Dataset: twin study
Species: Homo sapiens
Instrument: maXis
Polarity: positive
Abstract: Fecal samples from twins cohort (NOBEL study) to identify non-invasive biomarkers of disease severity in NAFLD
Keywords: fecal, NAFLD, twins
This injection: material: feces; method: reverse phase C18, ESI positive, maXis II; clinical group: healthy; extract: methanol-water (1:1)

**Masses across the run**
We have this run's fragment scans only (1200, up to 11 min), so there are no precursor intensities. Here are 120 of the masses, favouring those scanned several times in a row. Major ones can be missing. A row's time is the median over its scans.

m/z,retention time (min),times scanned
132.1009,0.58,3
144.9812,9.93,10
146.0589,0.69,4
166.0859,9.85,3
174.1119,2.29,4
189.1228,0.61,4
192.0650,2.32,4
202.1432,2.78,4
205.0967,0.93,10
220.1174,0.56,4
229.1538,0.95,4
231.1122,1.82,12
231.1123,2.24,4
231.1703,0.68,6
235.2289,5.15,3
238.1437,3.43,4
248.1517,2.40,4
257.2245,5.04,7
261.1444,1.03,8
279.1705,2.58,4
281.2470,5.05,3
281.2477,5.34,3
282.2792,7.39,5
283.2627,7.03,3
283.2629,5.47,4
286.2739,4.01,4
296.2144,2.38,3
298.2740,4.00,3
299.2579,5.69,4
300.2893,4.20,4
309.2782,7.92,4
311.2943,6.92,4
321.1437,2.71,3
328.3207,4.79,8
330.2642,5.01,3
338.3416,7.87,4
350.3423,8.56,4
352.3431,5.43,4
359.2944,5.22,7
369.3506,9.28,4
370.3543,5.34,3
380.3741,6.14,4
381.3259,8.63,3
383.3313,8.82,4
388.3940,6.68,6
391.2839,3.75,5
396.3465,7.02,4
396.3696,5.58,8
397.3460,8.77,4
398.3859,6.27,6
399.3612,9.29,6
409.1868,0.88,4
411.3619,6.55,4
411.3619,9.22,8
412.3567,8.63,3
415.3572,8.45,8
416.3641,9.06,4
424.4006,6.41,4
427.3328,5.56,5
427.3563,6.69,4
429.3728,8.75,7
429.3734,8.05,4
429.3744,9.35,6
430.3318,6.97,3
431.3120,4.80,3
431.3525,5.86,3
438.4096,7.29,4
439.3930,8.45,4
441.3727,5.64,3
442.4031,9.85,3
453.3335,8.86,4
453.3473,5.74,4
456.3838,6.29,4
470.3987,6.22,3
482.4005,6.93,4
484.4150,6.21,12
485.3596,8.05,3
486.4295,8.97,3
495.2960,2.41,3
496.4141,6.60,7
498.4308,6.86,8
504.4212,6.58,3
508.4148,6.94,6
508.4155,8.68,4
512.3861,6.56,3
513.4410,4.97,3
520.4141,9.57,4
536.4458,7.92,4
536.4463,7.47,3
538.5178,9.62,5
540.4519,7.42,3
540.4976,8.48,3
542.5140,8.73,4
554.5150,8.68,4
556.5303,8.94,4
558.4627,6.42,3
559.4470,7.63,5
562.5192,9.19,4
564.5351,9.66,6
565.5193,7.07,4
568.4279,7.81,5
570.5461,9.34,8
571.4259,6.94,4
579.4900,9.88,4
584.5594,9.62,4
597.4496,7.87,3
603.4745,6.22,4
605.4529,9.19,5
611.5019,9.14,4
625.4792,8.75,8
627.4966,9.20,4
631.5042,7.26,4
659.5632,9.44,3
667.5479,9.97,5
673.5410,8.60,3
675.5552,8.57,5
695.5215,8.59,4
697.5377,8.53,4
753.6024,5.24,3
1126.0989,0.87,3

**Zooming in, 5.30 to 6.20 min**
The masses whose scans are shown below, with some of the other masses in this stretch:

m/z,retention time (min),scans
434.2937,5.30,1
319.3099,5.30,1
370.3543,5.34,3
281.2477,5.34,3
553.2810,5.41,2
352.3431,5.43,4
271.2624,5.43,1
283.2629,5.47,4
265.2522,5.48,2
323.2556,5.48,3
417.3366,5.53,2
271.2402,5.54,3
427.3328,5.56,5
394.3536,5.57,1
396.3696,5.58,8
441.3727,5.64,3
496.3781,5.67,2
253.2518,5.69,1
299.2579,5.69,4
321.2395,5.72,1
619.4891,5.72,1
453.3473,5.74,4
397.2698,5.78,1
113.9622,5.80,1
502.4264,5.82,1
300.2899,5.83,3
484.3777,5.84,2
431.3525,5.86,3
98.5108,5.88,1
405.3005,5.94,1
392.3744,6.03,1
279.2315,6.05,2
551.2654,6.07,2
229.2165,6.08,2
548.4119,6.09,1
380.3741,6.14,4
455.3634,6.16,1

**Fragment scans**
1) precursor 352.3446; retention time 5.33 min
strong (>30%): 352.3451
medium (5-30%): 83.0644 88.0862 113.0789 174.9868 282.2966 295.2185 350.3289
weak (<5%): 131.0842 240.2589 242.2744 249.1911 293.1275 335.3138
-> Small ions: 131.0842 C10H11+, 88.0862 C3H10N3+. No formula scored well. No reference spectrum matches.

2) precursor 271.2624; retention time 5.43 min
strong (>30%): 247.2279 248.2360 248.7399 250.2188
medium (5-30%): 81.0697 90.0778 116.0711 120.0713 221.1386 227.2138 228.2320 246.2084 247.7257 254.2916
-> Ion formula probably C17H35O2+. Much of the strong signal is not assigned to this ion.

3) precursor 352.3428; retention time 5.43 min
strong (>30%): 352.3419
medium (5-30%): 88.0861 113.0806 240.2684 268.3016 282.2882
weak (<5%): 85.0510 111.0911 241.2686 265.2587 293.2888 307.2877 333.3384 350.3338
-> Small ions: 113.0806 C4H9N4+, 111.0911 C6H11N2+, 88.0861 C3H10N3+. No formula scored well. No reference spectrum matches.

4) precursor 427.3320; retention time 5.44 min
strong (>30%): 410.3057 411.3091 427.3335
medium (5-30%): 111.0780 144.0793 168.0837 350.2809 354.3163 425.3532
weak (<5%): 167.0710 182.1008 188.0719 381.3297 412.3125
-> Ion formula probably C27H43N2O2+.

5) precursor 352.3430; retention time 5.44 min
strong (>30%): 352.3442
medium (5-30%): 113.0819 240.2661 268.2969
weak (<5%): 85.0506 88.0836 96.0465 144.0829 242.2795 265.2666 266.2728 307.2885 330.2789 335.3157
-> Precursor loses NH3 to 335.3157. No formula scored well. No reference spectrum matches.

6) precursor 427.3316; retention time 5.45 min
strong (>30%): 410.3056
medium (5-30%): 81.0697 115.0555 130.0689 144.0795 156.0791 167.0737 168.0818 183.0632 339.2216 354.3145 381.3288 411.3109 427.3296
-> Ion formula probably C27H43N2O2+.

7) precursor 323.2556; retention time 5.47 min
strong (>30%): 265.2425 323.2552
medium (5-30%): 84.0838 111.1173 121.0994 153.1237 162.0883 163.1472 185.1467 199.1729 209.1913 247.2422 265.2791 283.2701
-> Ion formula probably C20H35O3+. A better scan would help confirm this. Much of the strong signal is not assigned to this ion.

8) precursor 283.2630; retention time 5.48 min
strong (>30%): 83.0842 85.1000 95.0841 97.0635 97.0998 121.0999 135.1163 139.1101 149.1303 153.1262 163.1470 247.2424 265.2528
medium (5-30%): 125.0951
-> C18H35O2+; most likely C18H34O2 as [M+H]+. No structure assigned. (p = 0.76). Class: Fatty Acyls.
Fragment ions: m/z 153.1262 C10H17O+; m/z 139.1101 C9H15O+; m/z 135.1163 C10H15+; m/z 125.0951 C8H13O+; m/z 121.0999 C9H13+; m/z 97.0998 C7H13+; m/z 97.0635 C6H9O+; m/z 95.0841 C7H11+; m/z 85.1000 C6H13+; m/z 83.0842 C6H11+

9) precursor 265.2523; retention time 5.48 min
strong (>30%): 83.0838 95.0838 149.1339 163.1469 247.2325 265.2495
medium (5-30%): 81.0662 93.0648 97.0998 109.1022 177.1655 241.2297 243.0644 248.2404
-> Comes out with scan 8, and together they fit one molecule, C18H34O2, as [M+H]+ there and [M+H-H2O]+ here. The ion is then C18H33O+.

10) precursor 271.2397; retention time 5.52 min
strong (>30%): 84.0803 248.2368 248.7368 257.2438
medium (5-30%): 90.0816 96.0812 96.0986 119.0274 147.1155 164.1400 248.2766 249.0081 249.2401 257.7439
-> Small ions: 147.1155 C11H15+. No formula scored well. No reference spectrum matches.

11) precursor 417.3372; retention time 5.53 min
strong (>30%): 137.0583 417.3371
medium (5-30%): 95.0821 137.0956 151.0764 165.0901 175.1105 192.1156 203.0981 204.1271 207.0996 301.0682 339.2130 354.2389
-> Ion formula probably C27H45O3+. (p = 0.57).
Fragment ions: m/z 417.3371 C27H45O3+ (precursor); m/z 207.0996 C12H15O3+; m/z 175.1105 C12H15O+; m/z 165.0901 C10H13O2+; m/z 137.0956 C9H13O+; m/z 137.0583 C8H9O2+

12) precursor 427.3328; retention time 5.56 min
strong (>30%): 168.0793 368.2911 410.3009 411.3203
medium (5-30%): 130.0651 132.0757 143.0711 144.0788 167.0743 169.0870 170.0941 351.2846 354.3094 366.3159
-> Small ions: 130.0651 C9H8N+. Often a marker: 130.0651 (indole methylene); isomers are possible. No formula scored well. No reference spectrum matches.

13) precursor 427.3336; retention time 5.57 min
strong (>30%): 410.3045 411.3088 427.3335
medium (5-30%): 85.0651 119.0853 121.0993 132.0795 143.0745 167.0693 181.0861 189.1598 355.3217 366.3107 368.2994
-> Precursor loses NH3 to 410.3045. Small ions: 132.0795 C9H10N+, 119.0853 C9H11+, 85.0651 C5H9O+. Ranked ion formulas (unconfirmed): C27H43N2O2+ 0.37. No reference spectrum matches.

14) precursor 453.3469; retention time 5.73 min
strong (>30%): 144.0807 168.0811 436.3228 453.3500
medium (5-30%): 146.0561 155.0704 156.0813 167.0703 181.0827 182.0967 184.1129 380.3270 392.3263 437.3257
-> Small ions: 144.0807 C10H10N+. No formula scored well. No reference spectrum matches.

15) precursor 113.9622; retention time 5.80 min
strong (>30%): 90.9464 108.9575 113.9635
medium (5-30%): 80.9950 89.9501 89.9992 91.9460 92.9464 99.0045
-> Reads as inorganic or metal-containing ion. (p = 0.80)

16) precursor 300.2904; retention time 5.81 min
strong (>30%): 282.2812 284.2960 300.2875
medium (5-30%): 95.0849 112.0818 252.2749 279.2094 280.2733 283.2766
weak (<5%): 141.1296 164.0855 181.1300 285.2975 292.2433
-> Ion formula probably C18H38NO2+.

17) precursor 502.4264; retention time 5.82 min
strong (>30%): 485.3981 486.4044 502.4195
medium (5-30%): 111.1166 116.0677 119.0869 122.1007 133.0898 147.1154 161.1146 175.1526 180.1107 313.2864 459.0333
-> Precursor loses NH3 to 485.3981. Ranked ion formulas (unconfirmed): C32H56NO3+ 0.61. If C32H56NO3+: fragment formulas: 485.3981 C32H53O3+, 313.2864 C23H37+, 147.1154 C11H15+, 111.1166 C8H15+. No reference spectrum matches.

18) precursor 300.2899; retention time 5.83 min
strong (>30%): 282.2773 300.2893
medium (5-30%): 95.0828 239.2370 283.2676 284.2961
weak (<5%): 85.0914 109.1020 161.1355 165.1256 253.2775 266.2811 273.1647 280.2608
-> C18H38NO2+; most likely C18H37NO2 as [M+H]+. No structure assigned.

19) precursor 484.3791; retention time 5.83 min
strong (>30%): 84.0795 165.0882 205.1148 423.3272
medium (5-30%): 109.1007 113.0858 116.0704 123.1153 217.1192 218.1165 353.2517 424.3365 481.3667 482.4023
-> Small ions: 123.1153 C9H15+, 116.0704 C5H10NO2+, 109.1007 C8H13+, 84.0795 C5H10N+. Often a marker: 84.0795 (lysine or pipecolate immonium); isomers are possible. No formula scored well. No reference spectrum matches.

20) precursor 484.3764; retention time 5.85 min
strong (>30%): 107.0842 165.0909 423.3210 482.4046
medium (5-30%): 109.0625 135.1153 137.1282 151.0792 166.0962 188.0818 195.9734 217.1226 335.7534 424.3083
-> Small ions: 165.0909 C10H13O2+, 135.1153 C10H15+, 107.0842 C8H11+. No formula scored well. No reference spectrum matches.

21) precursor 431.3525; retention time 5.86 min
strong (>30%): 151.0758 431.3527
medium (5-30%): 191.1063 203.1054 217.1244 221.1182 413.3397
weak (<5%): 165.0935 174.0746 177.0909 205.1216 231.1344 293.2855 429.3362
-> Precursor loses H2O to 413.3397. No formula scored well. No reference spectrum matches.

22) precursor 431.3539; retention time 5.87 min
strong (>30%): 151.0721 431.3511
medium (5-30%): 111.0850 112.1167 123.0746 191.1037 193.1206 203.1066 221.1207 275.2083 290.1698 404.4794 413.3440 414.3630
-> Ion formula probably C28H47O3+. A better scan would help confirm this.

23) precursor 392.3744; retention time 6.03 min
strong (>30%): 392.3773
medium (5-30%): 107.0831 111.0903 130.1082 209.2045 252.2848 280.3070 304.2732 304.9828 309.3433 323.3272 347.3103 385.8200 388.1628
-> Small ions: 111.0903 C6H11N2+. No formula scored well. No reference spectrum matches.

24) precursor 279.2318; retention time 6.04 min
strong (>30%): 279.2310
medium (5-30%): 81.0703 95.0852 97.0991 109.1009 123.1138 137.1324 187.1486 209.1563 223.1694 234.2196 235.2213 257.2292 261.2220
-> The ion is C18H31O2+.

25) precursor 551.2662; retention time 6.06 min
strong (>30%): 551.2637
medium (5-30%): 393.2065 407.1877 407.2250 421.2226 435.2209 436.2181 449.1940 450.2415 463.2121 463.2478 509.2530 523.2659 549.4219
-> Precursor loses C2H2O to 509.2530. No formula scored well. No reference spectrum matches.

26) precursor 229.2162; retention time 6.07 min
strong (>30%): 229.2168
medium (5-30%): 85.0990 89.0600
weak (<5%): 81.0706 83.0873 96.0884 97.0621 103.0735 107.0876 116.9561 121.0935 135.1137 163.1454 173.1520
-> Precursor loses C4H8 to 173.1520. Small ions: 89.0600 C4H9O2+. Often a marker: 89.0600 (polyethylene glycol unit); isomers are possible. No formula scored well. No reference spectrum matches.

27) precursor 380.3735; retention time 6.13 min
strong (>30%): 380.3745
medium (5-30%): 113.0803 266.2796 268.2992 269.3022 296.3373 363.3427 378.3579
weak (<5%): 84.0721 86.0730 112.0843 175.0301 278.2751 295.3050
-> No formula scored well. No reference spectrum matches.

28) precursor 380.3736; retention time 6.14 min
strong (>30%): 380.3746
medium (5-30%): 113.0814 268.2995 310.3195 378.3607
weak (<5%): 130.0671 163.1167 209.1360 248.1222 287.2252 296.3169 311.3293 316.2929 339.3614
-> Small ions: 113.0814 C4H9N4+. No formula scored well. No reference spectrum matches.

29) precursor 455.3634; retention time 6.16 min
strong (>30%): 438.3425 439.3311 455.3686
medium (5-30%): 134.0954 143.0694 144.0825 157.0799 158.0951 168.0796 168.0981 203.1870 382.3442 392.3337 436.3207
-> Small ions: 158.0951 C11H12N+, 143.0694 C7H11O3+, 134.0954 C9H12N+. No formula scored well. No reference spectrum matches.

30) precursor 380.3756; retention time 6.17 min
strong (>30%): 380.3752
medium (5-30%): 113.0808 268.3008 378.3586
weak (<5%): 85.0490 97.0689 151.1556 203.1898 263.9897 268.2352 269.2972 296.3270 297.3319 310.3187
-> Small ions: 113.0808 C4H9N4+. No formula scored well. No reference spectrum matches.

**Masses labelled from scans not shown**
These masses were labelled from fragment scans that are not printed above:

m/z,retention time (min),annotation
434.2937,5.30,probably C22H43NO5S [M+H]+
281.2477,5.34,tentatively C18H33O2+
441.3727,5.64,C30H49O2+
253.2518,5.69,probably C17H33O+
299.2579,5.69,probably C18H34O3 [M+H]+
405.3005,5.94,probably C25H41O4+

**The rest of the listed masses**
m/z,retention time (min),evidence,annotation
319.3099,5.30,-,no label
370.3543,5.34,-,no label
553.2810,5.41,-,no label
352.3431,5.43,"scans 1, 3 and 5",no label
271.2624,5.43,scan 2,tentatively C17H35O2+ (the spectrum may be mixed)
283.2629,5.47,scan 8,probably C18H34O2 [M+H]+
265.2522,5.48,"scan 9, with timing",probably [M+H-H2O]+ of the molecule that gives 283.2629 (C18H34O2)
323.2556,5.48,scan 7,tentatively C20H35O3+ (the spectrum may be mixed)
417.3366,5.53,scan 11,tentatively C27H45O3+
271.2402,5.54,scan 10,no label
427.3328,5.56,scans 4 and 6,tentatively C27H43N2O2+
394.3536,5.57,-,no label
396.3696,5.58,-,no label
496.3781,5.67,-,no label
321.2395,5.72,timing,probably [M+Na]+ of the molecule that gives 299.2579 (C18H34O3)
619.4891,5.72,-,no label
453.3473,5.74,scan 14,no label
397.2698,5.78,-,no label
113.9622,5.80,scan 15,probably an inorganic or metal-containing ion
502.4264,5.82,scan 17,no label
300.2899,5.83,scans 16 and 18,probably C18H37NO2 [M+H]+
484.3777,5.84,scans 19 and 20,no label
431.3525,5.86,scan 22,tentatively C28H47O3+
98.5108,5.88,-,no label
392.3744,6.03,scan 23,no label
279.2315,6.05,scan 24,probably C18H31O2+
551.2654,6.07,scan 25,no label
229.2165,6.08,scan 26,no label
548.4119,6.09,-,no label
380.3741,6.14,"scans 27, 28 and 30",no label
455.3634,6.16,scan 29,no label

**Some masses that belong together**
- At 5.47 min, 2 masses probably come from one molecule, C18H34O2: 283.2629 [M+H]+ and 265.2522 [M+H-H2O]+.
- At 5.69 min, 2 masses probably come from one molecule, C18H34O3: 299.2579 [M+H]+ and 321.2395 [M+Na]+.